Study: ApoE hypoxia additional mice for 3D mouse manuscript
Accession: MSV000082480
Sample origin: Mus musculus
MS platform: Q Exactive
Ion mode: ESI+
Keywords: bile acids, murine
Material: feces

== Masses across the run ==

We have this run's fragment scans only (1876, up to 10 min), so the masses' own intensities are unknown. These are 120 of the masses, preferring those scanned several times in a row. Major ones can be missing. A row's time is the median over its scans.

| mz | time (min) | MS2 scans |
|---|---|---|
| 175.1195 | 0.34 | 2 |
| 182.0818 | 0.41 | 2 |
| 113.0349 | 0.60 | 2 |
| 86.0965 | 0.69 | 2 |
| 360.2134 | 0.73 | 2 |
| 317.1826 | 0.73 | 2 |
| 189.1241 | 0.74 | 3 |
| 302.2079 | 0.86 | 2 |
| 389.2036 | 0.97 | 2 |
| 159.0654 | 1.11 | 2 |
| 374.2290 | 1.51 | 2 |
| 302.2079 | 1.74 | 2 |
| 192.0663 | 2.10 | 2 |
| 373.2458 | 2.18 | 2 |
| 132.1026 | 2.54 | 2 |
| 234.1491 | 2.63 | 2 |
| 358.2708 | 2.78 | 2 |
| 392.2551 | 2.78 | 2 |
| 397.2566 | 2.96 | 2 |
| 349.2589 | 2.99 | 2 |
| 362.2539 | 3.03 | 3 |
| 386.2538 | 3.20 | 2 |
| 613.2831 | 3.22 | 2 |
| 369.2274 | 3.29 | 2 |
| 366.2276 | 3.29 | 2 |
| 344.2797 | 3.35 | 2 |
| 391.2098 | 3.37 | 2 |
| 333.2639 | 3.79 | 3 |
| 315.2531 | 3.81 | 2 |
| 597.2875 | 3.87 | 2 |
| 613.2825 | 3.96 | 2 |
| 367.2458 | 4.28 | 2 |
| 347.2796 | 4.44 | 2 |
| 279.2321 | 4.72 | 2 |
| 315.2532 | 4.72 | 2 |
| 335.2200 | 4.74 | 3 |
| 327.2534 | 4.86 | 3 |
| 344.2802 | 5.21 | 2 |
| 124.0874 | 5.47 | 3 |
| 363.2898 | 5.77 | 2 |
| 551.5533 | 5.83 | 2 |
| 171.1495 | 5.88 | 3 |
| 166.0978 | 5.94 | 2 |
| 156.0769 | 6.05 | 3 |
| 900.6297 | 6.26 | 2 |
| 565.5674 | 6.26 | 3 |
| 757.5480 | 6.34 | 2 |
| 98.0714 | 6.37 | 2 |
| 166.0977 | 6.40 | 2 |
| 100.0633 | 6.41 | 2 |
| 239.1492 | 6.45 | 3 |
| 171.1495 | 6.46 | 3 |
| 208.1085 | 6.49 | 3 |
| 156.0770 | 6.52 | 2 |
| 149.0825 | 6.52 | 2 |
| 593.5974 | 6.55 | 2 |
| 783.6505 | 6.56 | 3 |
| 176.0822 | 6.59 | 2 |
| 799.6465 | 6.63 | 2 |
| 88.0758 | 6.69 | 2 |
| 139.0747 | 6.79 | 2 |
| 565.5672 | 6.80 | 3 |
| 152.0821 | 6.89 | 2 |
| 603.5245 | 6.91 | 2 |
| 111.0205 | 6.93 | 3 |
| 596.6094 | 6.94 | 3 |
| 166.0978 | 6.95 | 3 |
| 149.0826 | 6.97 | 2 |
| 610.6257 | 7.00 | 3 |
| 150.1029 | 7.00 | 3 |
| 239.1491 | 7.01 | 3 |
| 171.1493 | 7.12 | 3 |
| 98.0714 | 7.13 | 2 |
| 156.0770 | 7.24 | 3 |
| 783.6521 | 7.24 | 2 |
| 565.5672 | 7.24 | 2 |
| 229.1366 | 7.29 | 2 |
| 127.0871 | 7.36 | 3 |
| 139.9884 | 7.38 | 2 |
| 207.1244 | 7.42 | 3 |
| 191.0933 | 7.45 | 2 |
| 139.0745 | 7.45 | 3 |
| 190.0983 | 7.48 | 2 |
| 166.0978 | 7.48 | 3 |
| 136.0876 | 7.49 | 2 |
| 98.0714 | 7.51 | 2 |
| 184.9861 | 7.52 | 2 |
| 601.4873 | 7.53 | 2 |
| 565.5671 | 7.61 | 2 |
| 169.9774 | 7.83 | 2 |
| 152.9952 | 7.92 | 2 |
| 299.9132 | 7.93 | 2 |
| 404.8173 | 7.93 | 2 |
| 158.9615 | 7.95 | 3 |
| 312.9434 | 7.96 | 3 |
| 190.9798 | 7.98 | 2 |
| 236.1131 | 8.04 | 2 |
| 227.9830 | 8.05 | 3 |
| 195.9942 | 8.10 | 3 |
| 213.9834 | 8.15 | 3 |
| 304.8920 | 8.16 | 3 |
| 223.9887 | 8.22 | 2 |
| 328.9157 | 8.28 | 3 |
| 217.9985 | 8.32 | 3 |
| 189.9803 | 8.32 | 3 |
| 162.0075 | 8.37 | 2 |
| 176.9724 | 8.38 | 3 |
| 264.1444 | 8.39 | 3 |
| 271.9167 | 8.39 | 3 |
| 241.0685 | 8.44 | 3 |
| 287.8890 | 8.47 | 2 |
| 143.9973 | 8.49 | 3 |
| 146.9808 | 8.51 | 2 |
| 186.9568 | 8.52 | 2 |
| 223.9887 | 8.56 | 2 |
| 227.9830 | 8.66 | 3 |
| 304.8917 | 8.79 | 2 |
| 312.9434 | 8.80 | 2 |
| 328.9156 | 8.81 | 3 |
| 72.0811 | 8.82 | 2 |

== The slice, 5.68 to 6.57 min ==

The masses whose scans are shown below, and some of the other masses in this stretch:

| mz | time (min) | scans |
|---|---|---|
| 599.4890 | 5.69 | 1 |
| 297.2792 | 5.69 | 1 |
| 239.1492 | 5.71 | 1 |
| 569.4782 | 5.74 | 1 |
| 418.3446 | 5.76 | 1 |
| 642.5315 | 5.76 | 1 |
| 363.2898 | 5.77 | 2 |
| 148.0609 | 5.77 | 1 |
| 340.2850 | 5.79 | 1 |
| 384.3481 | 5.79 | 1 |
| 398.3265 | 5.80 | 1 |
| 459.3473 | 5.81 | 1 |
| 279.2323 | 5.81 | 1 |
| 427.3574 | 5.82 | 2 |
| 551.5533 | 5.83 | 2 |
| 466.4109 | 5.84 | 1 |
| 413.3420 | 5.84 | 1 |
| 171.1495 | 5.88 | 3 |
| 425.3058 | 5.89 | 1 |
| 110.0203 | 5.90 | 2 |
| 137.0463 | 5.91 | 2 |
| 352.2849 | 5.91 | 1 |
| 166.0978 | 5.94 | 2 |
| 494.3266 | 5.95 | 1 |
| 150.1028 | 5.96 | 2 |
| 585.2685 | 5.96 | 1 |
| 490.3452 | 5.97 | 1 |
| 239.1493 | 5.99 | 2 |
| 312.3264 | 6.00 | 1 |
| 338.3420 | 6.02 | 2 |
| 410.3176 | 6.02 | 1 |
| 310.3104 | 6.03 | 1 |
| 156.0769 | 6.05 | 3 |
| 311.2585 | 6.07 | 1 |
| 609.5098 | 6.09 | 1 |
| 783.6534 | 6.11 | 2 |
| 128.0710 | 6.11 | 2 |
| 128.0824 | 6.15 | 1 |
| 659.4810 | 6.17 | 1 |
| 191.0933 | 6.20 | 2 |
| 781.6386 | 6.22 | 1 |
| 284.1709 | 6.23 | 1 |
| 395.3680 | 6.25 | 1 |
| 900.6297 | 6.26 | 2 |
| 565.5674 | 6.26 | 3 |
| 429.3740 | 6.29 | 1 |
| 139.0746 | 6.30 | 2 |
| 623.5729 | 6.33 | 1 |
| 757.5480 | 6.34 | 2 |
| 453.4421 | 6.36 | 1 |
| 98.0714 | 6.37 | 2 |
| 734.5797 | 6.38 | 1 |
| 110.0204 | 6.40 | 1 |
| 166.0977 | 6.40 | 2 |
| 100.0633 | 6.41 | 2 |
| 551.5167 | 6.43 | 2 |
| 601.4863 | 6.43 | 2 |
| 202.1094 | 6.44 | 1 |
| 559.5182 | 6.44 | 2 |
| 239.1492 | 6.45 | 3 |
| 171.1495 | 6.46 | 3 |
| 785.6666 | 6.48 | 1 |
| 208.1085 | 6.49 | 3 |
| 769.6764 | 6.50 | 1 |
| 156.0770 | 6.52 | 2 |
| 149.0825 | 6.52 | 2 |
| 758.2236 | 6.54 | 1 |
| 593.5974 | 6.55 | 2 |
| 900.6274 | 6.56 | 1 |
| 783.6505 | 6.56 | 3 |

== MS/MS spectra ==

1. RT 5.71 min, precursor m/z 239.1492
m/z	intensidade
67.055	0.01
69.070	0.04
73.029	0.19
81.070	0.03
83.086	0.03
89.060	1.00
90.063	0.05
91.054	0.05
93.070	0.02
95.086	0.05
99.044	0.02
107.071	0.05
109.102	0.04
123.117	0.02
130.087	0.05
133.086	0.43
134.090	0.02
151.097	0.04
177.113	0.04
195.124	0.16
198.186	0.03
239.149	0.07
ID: Likely pentaethylene glycol, OCCOCCOCCOCCOCCO (C10H22O6, [M+H]+). Confidence 0.86. Class: Organooxygen compounds.
Annotated peaks:
69.070: C5H9+
73.029: C3H5O2+
89.060: C4H9O2+ from *CCOCCO
91.054: C7H7+
95.086: C7H11+
107.071: C4H11O3+ from *OCCOCCO
133.086: C6H13O3+ from *CCOCCOCCO
151.097: C6H15O4+ from *OCCOCCOCCO
195.124: C8H19O5+ (loss of C2H4O)
239.149: C10H23O6+ precursor
Structure candidates for C10H22O6 [M+H]+, most likely first:
pentaethylene glycol, OCCOCCOCCOCCOCCO: 86%
none of these: 14%

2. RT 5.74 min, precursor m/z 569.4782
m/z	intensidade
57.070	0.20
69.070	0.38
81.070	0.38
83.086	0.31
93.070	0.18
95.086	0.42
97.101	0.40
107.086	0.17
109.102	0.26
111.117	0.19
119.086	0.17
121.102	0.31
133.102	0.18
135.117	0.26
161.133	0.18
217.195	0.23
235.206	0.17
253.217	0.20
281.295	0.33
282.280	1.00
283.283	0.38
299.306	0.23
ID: Ion C34H65O6+, likely [M+H]+ of C34H64O6; structure open. A better scan would help confirm this. Confidence 0.79.
Annotated peaks:
57.070: C4H9+
69.070: C5H9+
81.070: C6H9+
83.086: C6H11+
93.070: C7H9+
95.086: C7H11+
97.101: C7H13+
107.086: C8H11+
109.102: C8H13+
111.117: C8H15+
119.086: C9H11+
121.102: C9H13+
133.102: C10H13+
135.117: C10H15+
161.133: C12H17+
217.195: C16H25+
235.206: C16H27O+
253.217: C16H29O2+

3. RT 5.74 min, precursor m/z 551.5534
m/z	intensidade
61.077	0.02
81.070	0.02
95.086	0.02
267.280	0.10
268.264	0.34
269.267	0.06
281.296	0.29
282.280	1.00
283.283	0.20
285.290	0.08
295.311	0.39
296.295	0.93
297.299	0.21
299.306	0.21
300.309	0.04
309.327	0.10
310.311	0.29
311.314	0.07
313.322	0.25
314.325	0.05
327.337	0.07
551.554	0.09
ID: Tentatively N-[2-(hexadecanoylamino)ethyl]heptadecanamide, CCCCCCCCCCCCCCCCC(=O)NCCNC(=O)CCCCCCCCCCCCCCC or a related isomer (C35H70N2O2, [M+H]+). Confidence 0.56. Class: Fatty Acyls.
Annotated peaks:
267.280: C17H35N2+
268.264: C17H34NO+
281.296: C18H37N2+
282.280: C18H36NO+
285.290: C17H37N2O+
295.311: C19H39N2+
296.295: C19H38NO+
299.306: C18H39N2O+
309.327: C20H41N2+
310.311: C20H40NO+
313.322: C19H41N2O+
327.337: C20H43N2O+
551.554: C35H71N2O2+ precursor

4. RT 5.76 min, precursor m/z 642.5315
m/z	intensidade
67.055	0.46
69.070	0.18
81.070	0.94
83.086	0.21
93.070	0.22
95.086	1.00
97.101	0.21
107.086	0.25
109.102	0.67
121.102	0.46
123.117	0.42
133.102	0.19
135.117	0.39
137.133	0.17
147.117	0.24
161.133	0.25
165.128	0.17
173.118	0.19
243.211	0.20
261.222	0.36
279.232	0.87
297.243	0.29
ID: Best ion formula, uncertain: C37H72NO7+. Confidence 0.52.
Annotated peaks:
67.055: C5H7+
69.070: C5H9+
81.070: C6H9+
83.086: C6H11+
93.070: C7H9+
95.086: C7H11+
97.101: C7H13+
107.086: C8H11+
109.102: C8H13+
121.102: C9H13+
123.117: C9H15+
133.102: C10H13+
135.117: C10H15+
137.133: C10H17+
147.117: C11H15+
161.133: C12H17+
165.128: C11H17O+
173.118: C9H17O3+
243.211: C18H27+
261.222: C18H29O+
279.232: C18H31O2+
297.243: C18H33O3+

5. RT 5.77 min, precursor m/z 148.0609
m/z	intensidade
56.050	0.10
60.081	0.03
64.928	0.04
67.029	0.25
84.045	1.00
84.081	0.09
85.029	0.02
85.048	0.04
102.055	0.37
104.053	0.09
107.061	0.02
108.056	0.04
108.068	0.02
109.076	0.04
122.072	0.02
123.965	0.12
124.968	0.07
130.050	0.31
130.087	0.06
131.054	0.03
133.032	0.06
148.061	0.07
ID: Likely glutamic acid, NC(CCC(=O)O)C(=O)O (C5H9NO4, [M+H]+). Confidence 0.89. Class: Carboxylic acids and derivatives.
Annotated peaks:
56.050: C3H6N+ (loss of C2H4O4)
84.045: C4H6NO+ (loss of CH2O2 + H2O)
102.055: C4H8NO2+ (loss of CH2O2)
130.050: C5H8NO3+ (loss of H2O)
148.061: C5H10NO4+ precursor
Structure candidates for C5H9NO4 [M+H]+, most likely first:
glutamic acid, NC(CCC(=O)O)C(=O)O: 89%
none of these: 11%

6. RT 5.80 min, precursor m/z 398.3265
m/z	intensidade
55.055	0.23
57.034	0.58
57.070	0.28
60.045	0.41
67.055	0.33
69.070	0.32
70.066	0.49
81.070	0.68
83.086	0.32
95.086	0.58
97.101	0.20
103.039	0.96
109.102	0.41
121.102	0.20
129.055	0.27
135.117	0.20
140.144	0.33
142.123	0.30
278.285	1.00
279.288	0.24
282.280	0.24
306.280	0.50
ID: Best ion formula, uncertain: C23H44NO4+. Confidence 0.78.
Annotated peaks:
55.055: C4H7+
57.034: C3H5O+
57.070: C4H9+
60.045: C2H6NO+
67.055: C5H7+
69.070: C5H9+
70.066: C4H8N+
81.070: C6H9+
83.086: C6H11+
95.086: C7H11+
97.101: C7H13+
103.039: C4H7O3+
109.102: C8H13+
121.102: C9H13+
129.055: C6H9O3+
135.117: C10H15+
140.144: C9H18N+
142.123: C8H16NO+
278.285: C19H36N+
282.280: C18H36NO+
306.280: C20H36NO+ (loss of C3H8O3)

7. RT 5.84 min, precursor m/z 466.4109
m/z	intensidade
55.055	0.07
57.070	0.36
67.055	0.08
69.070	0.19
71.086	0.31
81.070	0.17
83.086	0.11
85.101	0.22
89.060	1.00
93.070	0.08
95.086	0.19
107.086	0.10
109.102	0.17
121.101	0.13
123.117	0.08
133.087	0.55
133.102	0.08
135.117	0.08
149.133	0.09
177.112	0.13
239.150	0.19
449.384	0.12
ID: Tentatively CCCCCCCCCCCCCCCOCCOCCOCCOCCOCCO or a related isomer (C25H52O6, [M+NH4]+). Confidence 0.51. Class: Organooxygen compounds.
Annotated peaks:
55.055: C4H7+
57.070: C4H9+
67.055: C5H7+
69.070: C5H9+
71.086: C5H11+
81.070: C6H9+
83.086: C6H11+
85.101: C6H13+
93.070: C7H9+
95.086: C7H11+
107.086: C8H11+
109.102: C8H13+
121.101: C9H13+
123.117: C9H15+
133.102: C10H13+
135.117: C10H15+
149.133: C11H17+
239.150: C10H23O6+
449.384: C25H53O6+ (loss of NH3)

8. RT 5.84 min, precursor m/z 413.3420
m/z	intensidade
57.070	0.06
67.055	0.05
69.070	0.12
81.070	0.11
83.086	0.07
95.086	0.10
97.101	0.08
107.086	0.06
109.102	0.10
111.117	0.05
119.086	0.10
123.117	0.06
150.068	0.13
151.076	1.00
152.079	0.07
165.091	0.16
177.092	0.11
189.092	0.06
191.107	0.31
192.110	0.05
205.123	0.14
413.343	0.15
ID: Composition C28H45O2+; not identified further. Confidence 1.00. Class: Prenol lipids.
Annotated peaks:
57.070: C4H9+
67.055: C5H7+
69.070: C5H9+
81.070: C6H9+
83.086: C6H11+
95.086: C7H11+
97.101: C7H13+
107.086: C8H11+
109.102: C8H13+
111.117: C8H15+
119.086: C9H11+
123.117: C9H15+
150.068: C9H10O2+•
151.076: C9H11O2+
165.091: C10H13O2+
177.092: C11H13O2+
189.092: C12H13O2+
191.107: C12H15O2+
205.123: C13H17O2+
413.343: C28H45O2+ precursor

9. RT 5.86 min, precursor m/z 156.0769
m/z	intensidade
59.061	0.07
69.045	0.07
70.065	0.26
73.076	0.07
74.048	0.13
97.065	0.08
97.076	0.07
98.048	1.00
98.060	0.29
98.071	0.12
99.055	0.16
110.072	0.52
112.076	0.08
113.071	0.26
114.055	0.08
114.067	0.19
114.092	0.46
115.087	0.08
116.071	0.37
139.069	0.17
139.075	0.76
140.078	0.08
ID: Ion C6H10N3O2+, likely [M+H]+ of C6H9N3O2; structure open. Confidence 0.71.
Annotated peaks:
59.061: C2H7N2+ (loss of C4H3NO2)
69.045: C3H5N2+ (loss of C3H5NO2)
70.065: C4H8N+ (loss of C2H2N2O2)
73.076: C3H9N2+ (loss of C3HNO2)
97.076: C5H9N2+ (loss of CHNO2)
98.060: C5H8NO+ (loss of CH2N2O)
98.071: C4H8N3+ (loss of C2H2O2)
99.055: C4H7N2O+ (loss of C2H3NO)
110.072: C5H8N3+ (loss of CH2O2)
113.071: C5H9N2O+ (loss of HNCO)
114.055: C5H8NO2+ (loss of CH2N2)
114.067: C4H8N3O+ (loss of C2H2O)
116.071: C5H10NO2+ (loss of CN2)
139.075: C6H9N3O+•

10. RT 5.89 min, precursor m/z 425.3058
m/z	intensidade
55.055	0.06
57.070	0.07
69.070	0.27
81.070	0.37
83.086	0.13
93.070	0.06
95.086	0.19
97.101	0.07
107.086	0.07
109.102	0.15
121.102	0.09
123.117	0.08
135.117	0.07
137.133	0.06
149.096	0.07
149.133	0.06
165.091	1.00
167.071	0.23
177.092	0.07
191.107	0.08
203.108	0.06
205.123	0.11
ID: Composition C28H41O3+; not identified further. Confidence 0.99.
Annotated peaks:
55.055: C4H7+
57.070: C4H9+
69.070: C5H9+
81.070: C6H9+
83.086: C6H11+
93.070: C7H9+
95.086: C7H11+
97.101: C7H13+
107.086: C8H11+
109.102: C8H13+
121.102: C9H13+
123.117: C9H15+
135.117: C10H15+
137.133: C10H17+
149.096: C10H13O+
149.133: C11H17+
165.091: C10H13O2+
167.071: C9H11O3+
177.092: C11H13O2+
191.107: C12H15O2+
203.108: C13H15O2+
205.123: C13H17O2+

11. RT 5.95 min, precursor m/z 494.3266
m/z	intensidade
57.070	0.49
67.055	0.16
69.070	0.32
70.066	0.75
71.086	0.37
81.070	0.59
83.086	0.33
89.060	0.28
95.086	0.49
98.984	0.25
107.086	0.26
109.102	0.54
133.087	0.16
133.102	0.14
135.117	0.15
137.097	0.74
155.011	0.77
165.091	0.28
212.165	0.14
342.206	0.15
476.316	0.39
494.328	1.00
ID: Neutral losses: H2O to 476.316. Small ions: 137.097 C9H13O+, 135.117 C10H15+, 133.102 C10H13+, 133.087 C6H13O3+, 109.102 C8H13+, 107.086 C8H11+, 95.086 C7H11+, 89.060 C4H9O2+, 83.086 C6H11+, 81.070 C6H9+, 71.086 C5H11+, 70.066 C4H8N+, 69.070 C5H9+, 67.055 C5H7+, 57.070 C4H9+. Often a marker: 133.087 (polyethylene glycol unit), 89.060 (polyethylene glycol unit), 70.066 (proline immonium); isomers are possible.

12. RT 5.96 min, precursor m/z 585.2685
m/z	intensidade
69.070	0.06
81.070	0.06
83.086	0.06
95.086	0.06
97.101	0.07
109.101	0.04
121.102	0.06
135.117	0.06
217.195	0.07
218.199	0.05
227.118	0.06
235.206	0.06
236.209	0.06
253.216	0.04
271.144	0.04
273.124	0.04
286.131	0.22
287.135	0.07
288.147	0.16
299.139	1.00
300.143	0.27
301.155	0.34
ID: Small ions: 135.117 C10H15+, 121.102 C9H13+, 97.101 C7H13+, 95.086 C7H11+, 83.086 C6H11+, 81.070 C6H9+, 69.070 C5H9+.

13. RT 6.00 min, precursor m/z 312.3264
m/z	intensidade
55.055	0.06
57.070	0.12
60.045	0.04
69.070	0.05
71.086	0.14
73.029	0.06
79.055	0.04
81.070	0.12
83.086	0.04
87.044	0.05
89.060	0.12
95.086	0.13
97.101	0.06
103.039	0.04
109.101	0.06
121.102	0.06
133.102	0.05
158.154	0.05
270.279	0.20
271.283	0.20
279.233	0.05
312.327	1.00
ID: Best ion formula, uncertain: C20H42NO+. A better scan would help confirm this.

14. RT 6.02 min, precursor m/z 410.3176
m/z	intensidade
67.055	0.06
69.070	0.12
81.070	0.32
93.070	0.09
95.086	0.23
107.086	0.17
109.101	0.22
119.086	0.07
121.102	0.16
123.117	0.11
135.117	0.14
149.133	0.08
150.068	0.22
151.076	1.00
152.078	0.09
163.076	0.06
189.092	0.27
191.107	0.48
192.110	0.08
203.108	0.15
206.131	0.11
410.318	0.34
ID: The ion is best explained as C28H42O2+.
Annotated peaks:
67.055: C5H7+
69.070: C5H9+
81.070: C6H9+
93.070: C7H9+
95.086: C7H11+
107.086: C8H11+
109.101: C8H13+
119.086: C9H11+
121.102: C9H13+
123.117: C9H15+
135.117: C10H15+
149.133: C11H17+
150.068: C9H10O2+•
151.076: C9H11O2+
163.076: C10H11O2+
189.092: C12H13O2+
191.107: C12H15O2+
203.108: C13H15O2+
206.131: C13H18O2+•
410.318: C28H42O2+ precursor

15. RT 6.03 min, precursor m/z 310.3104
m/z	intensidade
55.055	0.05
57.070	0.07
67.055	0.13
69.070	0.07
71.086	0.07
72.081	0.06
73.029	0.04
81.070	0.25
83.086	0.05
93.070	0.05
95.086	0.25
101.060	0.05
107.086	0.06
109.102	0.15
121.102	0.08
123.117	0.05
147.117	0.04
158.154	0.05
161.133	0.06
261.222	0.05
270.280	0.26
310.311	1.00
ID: Composition C20H40NO+; not identified further. Possibly formed in the source. Confidence 0.92.
Annotated peaks:
55.055: C4H7+
57.070: C4H9+
67.055: C5H7+
69.070: C5H9+
71.086: C5H11+
72.081: C4H10N+
81.070: C6H9+
83.086: C6H11+
93.070: C7H9+
95.086: C7H11+
107.086: C8H11+
109.102: C8H13+
121.102: C9H13+
123.117: C9H15+
147.117: C11H15+
158.154: C9H20NO+
161.133: C12H17+
270.280: C17H36NO+ (loss of C3H4)
310.311: C20H40NO+ precursor

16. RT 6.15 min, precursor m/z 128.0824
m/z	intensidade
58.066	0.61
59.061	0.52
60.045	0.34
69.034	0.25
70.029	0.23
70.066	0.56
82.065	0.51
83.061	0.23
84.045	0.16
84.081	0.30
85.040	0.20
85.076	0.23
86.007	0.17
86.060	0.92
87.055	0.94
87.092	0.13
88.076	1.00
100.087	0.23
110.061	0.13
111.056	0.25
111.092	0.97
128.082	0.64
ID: Composition C5H10N3O+; not identified further. Confidence 0.92.
Annotated peaks:
58.066: C3H8N+ (loss of C2H2N2O)
59.061: C2H7N2+ (loss of C3H3NO)
60.045: C2H6NO+ (loss of C3H4N2)
69.034: C4H5O+ (loss of CH5N3)
70.029: C3H4NO+ (loss of C2H6N2)
70.066: C4H8N+ (loss of CH2N2O)
83.061: C4H7N2+ (loss of CH3NO)
84.045: C4H6NO+ (loss of CH4N2)
85.040: C3H5N2O+ (loss of C2H5N)
85.076: C4H9N2+ (loss of HNCO)
86.060: C4H8NO+ (loss of CH2N2)
87.055: C3H7N2O+ (loss of C2H3N)
88.076: C4H10NO+ (loss of CN2)
100.087: C4H10N3+ (loss of CO)
111.056: C5H7N2O+ (loss of NH3)
128.082: C5H10N3O+ precursor

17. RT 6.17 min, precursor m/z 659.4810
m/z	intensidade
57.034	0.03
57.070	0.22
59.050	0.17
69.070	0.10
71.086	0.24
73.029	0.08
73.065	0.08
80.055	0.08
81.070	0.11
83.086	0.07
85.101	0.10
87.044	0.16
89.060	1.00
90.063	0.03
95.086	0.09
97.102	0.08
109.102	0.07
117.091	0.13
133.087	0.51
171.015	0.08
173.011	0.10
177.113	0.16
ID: Small ions: 133.087 C6H13O3+, 117.091 C6H13O2+, 109.102 C8H13+, 97.102 C7H13+, 95.086 C7H11+, 89.060 C4H9O2+, 87.044 C4H7O2+, 85.101 C6H13+, 83.086 C6H11+, 81.070 C6H9+, 73.065 C4H9O+, 73.029 C3H5O2+, 71.086 C5H11+, 69.070 C5H9+, 59.050 C3H7O+, 57.070 C4H9+. Often a marker: 133.087 (polyethylene glycol unit), 89.060 (polyethylene glycol unit); isomers are possible.

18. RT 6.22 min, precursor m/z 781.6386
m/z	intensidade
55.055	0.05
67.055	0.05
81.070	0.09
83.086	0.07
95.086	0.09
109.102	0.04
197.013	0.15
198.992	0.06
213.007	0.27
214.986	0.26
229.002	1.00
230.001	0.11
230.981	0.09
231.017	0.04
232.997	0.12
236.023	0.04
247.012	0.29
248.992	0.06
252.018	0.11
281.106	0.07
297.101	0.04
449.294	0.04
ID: Small ions: 95.086 C7H11+, 83.086 C6H11+, 81.070 C6H9+.

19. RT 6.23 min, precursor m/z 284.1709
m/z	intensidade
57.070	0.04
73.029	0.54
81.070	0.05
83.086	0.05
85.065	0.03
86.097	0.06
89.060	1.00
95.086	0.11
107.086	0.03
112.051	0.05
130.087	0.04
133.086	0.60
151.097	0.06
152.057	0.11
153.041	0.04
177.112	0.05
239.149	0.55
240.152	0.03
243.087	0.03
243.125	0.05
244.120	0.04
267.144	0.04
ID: Ion C11H26NO7+, likely [M+NH4]+ of C11H22O7; structure open. Confidence 0.96.
Annotated peaks:
57.070: C4H9+
73.029: C3H5O2+
81.070: C6H9+
83.086: C6H11+
89.060: C4H9O2+
95.086: C7H11+
133.086: C6H13O3+
151.097: C6H15O4+
177.112: C8H17O4+
239.149: C10H23O6+ (loss of CH3NO)
Structure candidates for C11H22O7 [M+NH4]+, most likely first:
O=COCCOCCOCCOCCOCCO (in silico): 18%
none of these: 82%

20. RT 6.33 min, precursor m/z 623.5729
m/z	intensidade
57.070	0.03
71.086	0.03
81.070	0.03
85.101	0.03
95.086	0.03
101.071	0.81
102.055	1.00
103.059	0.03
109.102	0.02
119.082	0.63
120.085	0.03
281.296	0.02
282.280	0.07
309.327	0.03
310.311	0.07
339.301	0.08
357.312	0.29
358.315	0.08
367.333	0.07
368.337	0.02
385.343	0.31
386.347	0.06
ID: Ion C38H75N2O4+, likely [M+H]+ of C38H74N2O4; structure open. Confidence 0.98.
Annotated peaks:
101.071: C4H9N2O+
102.055: C4H8NO2+
119.082: C4H11N2O2+
282.280: C18H36NO+
310.311: C20H40NO+
339.301: C20H39N2O2+
357.312: C20H41N2O3+
367.333: C22H43N2O2+
385.343: C22H45N2O3+
Structure candidates for C38H74N2O4 [M+H]+, most likely first:
CCCCCCCCCCCCCCCCCC(=O)NCCC(NC(=O)CCCCCCCCCCCCCCC)C(=O)O (in silico): 10%
CCCCCCCCCCCCCCCCCC(=O)NC(CCNC(=O)CCCCCCCCCCCCCCC)C(=O)O (in silico): 6%
2,6-bis(hexadecanoylamino)hexanoic acid, CCCCCCCCCCCCCCCC(=O)NCCCCC(NC(=O)CCCCCCCCCCCCCCC)C(=O)O: 3%
none of these: 81%

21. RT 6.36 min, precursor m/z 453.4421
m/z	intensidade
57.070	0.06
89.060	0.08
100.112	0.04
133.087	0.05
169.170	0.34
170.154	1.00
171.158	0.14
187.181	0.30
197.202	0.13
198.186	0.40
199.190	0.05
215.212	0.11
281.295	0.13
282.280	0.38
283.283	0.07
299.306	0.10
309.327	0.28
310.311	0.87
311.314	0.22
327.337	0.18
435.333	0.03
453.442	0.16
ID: Ion C28H57N2O2+, likely [M+H]+ of C28H56N2O2; structure open. Confidence 0.99.
Annotated peaks:
57.070: C4H9+
169.170: C10H21N2+
170.154: C10H20NO+
187.181: C10H23N2O+
197.202: C12H25N2+
198.186: C12H24NO+
215.212: C12H27N2O+
281.295: C18H37N2+
282.280: C18H36NO+
299.306: C18H39N2O+
309.327: C20H41N2+
310.311: C20H40NO+
327.337: C20H43N2O+
453.442: C28H57N2O2+ precursor
Structure candidates for C28H56N2O2 [M+H]+, most likely first:
N-[2-(octanoylamino)ethyl]octadecanamide, CCCCCCCCCCCCCCCCCC(=O)NCCNC(=O)CCCCCCC: 48%
CCCCCCCCCCCCCCCC(=O)NCCNC(=O)CCCCCCCCC (in silico): 3%
none of these: 49%

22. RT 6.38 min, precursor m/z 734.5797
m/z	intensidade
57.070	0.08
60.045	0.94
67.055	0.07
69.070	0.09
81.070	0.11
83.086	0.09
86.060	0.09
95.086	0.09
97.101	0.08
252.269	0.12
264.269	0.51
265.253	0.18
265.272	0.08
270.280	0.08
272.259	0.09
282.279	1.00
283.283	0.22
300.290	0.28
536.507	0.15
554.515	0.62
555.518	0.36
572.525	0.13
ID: Ion C40H80NO10+, likely [M+H]+ of C40H79NO10; structure open. Confidence 0.99.
Annotated peaks:
57.070: C4H9+
60.045: C2H6NO+
67.055: C5H7+
69.070: C5H9+
81.070: C6H9+
83.086: C6H11+
86.060: C4H8NO+
95.086: C7H11+
97.101: C7H13+
252.269: C17H34N+
264.269: C18H34N+
265.253: C18H33O+
270.280: C17H36NO+
272.259: C16H34NO2+
282.279: C18H36NO+
300.290: C18H38NO2+
536.507: C34H66NO3+
554.515: C34H68NO4+
572.525: C34H70NO5+

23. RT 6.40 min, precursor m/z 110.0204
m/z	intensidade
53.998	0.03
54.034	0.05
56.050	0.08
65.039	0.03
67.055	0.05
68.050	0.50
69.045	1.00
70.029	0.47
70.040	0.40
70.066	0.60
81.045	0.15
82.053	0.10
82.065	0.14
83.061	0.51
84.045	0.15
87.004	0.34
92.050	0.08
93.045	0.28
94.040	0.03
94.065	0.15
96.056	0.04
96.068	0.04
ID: Small ions: 70.029 C3H4NO+.

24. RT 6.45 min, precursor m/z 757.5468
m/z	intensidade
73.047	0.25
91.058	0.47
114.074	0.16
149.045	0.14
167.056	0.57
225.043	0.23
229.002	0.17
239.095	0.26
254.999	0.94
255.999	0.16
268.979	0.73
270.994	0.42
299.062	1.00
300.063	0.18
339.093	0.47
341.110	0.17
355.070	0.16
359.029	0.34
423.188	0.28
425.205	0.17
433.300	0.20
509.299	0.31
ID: Not annotated.

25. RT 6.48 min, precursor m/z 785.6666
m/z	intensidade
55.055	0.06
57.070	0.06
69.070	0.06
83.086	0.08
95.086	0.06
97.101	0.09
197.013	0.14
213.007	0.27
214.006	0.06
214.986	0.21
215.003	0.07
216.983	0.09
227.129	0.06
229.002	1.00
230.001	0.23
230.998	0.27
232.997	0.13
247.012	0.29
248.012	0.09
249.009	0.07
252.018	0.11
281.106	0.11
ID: Best ion formula, uncertain: C50H89O6+. Much of the strong signal is not assigned to this ion.

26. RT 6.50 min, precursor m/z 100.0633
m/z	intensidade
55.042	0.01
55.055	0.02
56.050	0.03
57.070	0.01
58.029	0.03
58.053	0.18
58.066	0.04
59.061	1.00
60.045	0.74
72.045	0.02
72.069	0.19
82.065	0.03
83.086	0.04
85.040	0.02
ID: Neutral losses: CO to 72.069, C2H2O to 58.053. Small ions: 60.045 C2H6NO+, 59.061 C2H7N2+.

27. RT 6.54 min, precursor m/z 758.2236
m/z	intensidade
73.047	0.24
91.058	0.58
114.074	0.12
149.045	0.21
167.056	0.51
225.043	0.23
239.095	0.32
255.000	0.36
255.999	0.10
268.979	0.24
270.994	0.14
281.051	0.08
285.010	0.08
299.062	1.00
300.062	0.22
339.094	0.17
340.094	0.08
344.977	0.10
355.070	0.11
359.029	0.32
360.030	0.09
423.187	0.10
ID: Reads as siloxane background ion. Confidence 0.95.

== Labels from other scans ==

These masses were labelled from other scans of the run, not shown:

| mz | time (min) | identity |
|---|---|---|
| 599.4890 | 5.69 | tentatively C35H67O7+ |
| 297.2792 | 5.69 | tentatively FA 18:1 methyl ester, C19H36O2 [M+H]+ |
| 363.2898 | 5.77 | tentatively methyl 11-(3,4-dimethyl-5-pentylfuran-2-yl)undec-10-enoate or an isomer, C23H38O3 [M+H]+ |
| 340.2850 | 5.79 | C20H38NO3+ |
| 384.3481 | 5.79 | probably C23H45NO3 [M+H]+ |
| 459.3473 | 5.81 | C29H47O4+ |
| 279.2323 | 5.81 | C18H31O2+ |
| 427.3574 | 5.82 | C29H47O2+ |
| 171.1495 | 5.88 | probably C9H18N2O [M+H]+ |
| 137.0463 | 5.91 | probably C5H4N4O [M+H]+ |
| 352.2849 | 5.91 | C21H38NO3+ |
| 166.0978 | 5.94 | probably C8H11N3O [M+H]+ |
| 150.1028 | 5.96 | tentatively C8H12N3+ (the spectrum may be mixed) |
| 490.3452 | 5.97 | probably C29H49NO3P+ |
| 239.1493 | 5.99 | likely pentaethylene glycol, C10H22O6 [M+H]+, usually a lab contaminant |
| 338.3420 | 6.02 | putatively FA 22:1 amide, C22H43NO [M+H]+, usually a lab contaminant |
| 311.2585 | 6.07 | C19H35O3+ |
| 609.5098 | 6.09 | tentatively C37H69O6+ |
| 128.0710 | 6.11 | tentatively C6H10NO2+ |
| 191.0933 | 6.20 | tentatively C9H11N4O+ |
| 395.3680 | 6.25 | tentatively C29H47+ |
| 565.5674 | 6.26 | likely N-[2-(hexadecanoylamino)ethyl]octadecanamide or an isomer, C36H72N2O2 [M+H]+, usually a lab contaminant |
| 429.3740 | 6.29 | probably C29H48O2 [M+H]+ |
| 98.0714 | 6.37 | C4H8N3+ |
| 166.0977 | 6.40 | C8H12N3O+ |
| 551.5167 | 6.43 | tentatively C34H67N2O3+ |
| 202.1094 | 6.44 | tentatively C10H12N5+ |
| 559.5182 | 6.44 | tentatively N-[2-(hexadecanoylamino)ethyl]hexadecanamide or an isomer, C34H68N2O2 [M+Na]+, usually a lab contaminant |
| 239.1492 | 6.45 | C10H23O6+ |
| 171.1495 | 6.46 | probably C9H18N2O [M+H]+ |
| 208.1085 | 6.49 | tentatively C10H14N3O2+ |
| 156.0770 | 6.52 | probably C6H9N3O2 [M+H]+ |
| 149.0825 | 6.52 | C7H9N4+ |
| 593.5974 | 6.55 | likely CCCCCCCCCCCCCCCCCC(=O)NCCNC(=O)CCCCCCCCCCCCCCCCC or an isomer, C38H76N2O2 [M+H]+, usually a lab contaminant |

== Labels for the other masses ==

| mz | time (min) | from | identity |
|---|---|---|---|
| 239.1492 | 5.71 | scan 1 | likely pentaethylene glycol, C10H22O6 [M+H]+, usually a lab contaminant |
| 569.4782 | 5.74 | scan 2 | probably C34H64O6 [M+H]+ |
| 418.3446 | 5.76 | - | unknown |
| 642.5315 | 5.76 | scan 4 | tentatively C37H72NO7+ |
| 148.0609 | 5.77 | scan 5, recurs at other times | likely glutamic acid, C5H9NO4 [M+H]+ (perhaps background, or a peak's tail) |
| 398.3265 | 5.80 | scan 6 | tentatively C23H44NO4+ |
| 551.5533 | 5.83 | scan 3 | tentatively N-[2-(hexadecanoylamino)ethyl]heptadecanamide or an isomer, C35H70N2O2 [M+H]+, usually a lab contaminant |
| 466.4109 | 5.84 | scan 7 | tentatively CCCCCCCCCCCCCCCOCCOCCOCCOCCOCCO or an isomer, C25H52O6 [M+NH4]+, usually a lab contaminant |
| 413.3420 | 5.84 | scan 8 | C28H45O2+ |
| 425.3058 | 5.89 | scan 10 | C28H41O3+ |
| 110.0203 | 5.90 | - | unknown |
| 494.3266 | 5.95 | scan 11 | unknown |
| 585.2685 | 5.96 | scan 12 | unknown |
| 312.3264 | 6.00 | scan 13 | tentatively C20H42NO+ |
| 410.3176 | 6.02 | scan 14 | C28H42O2+ |
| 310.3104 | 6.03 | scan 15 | C20H40NO+ |
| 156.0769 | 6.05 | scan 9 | probably C6H9N3O2 [M+H]+ |
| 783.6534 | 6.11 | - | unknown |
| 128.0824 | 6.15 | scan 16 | C5H10N3O+ |
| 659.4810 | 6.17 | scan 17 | unknown |
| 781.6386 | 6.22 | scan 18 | unknown |
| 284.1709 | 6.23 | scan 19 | probably C11H22O7 [M+NH4]+ |
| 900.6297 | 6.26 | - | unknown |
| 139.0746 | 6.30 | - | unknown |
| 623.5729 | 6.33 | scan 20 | probably C38H74N2O4 [M+H]+ |
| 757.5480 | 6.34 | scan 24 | unknown |
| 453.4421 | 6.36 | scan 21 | probably C28H56N2O2 [M+H]+ |
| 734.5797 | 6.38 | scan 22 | probably C40H79NO10 [M+H]+ |
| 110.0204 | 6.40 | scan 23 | unknown |
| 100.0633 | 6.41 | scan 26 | unknown |
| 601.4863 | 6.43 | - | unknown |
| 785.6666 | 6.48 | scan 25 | tentatively C50H89O6+ (the spectrum may be mixed) |
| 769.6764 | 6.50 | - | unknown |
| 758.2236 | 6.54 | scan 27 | probably a siloxane background ion |
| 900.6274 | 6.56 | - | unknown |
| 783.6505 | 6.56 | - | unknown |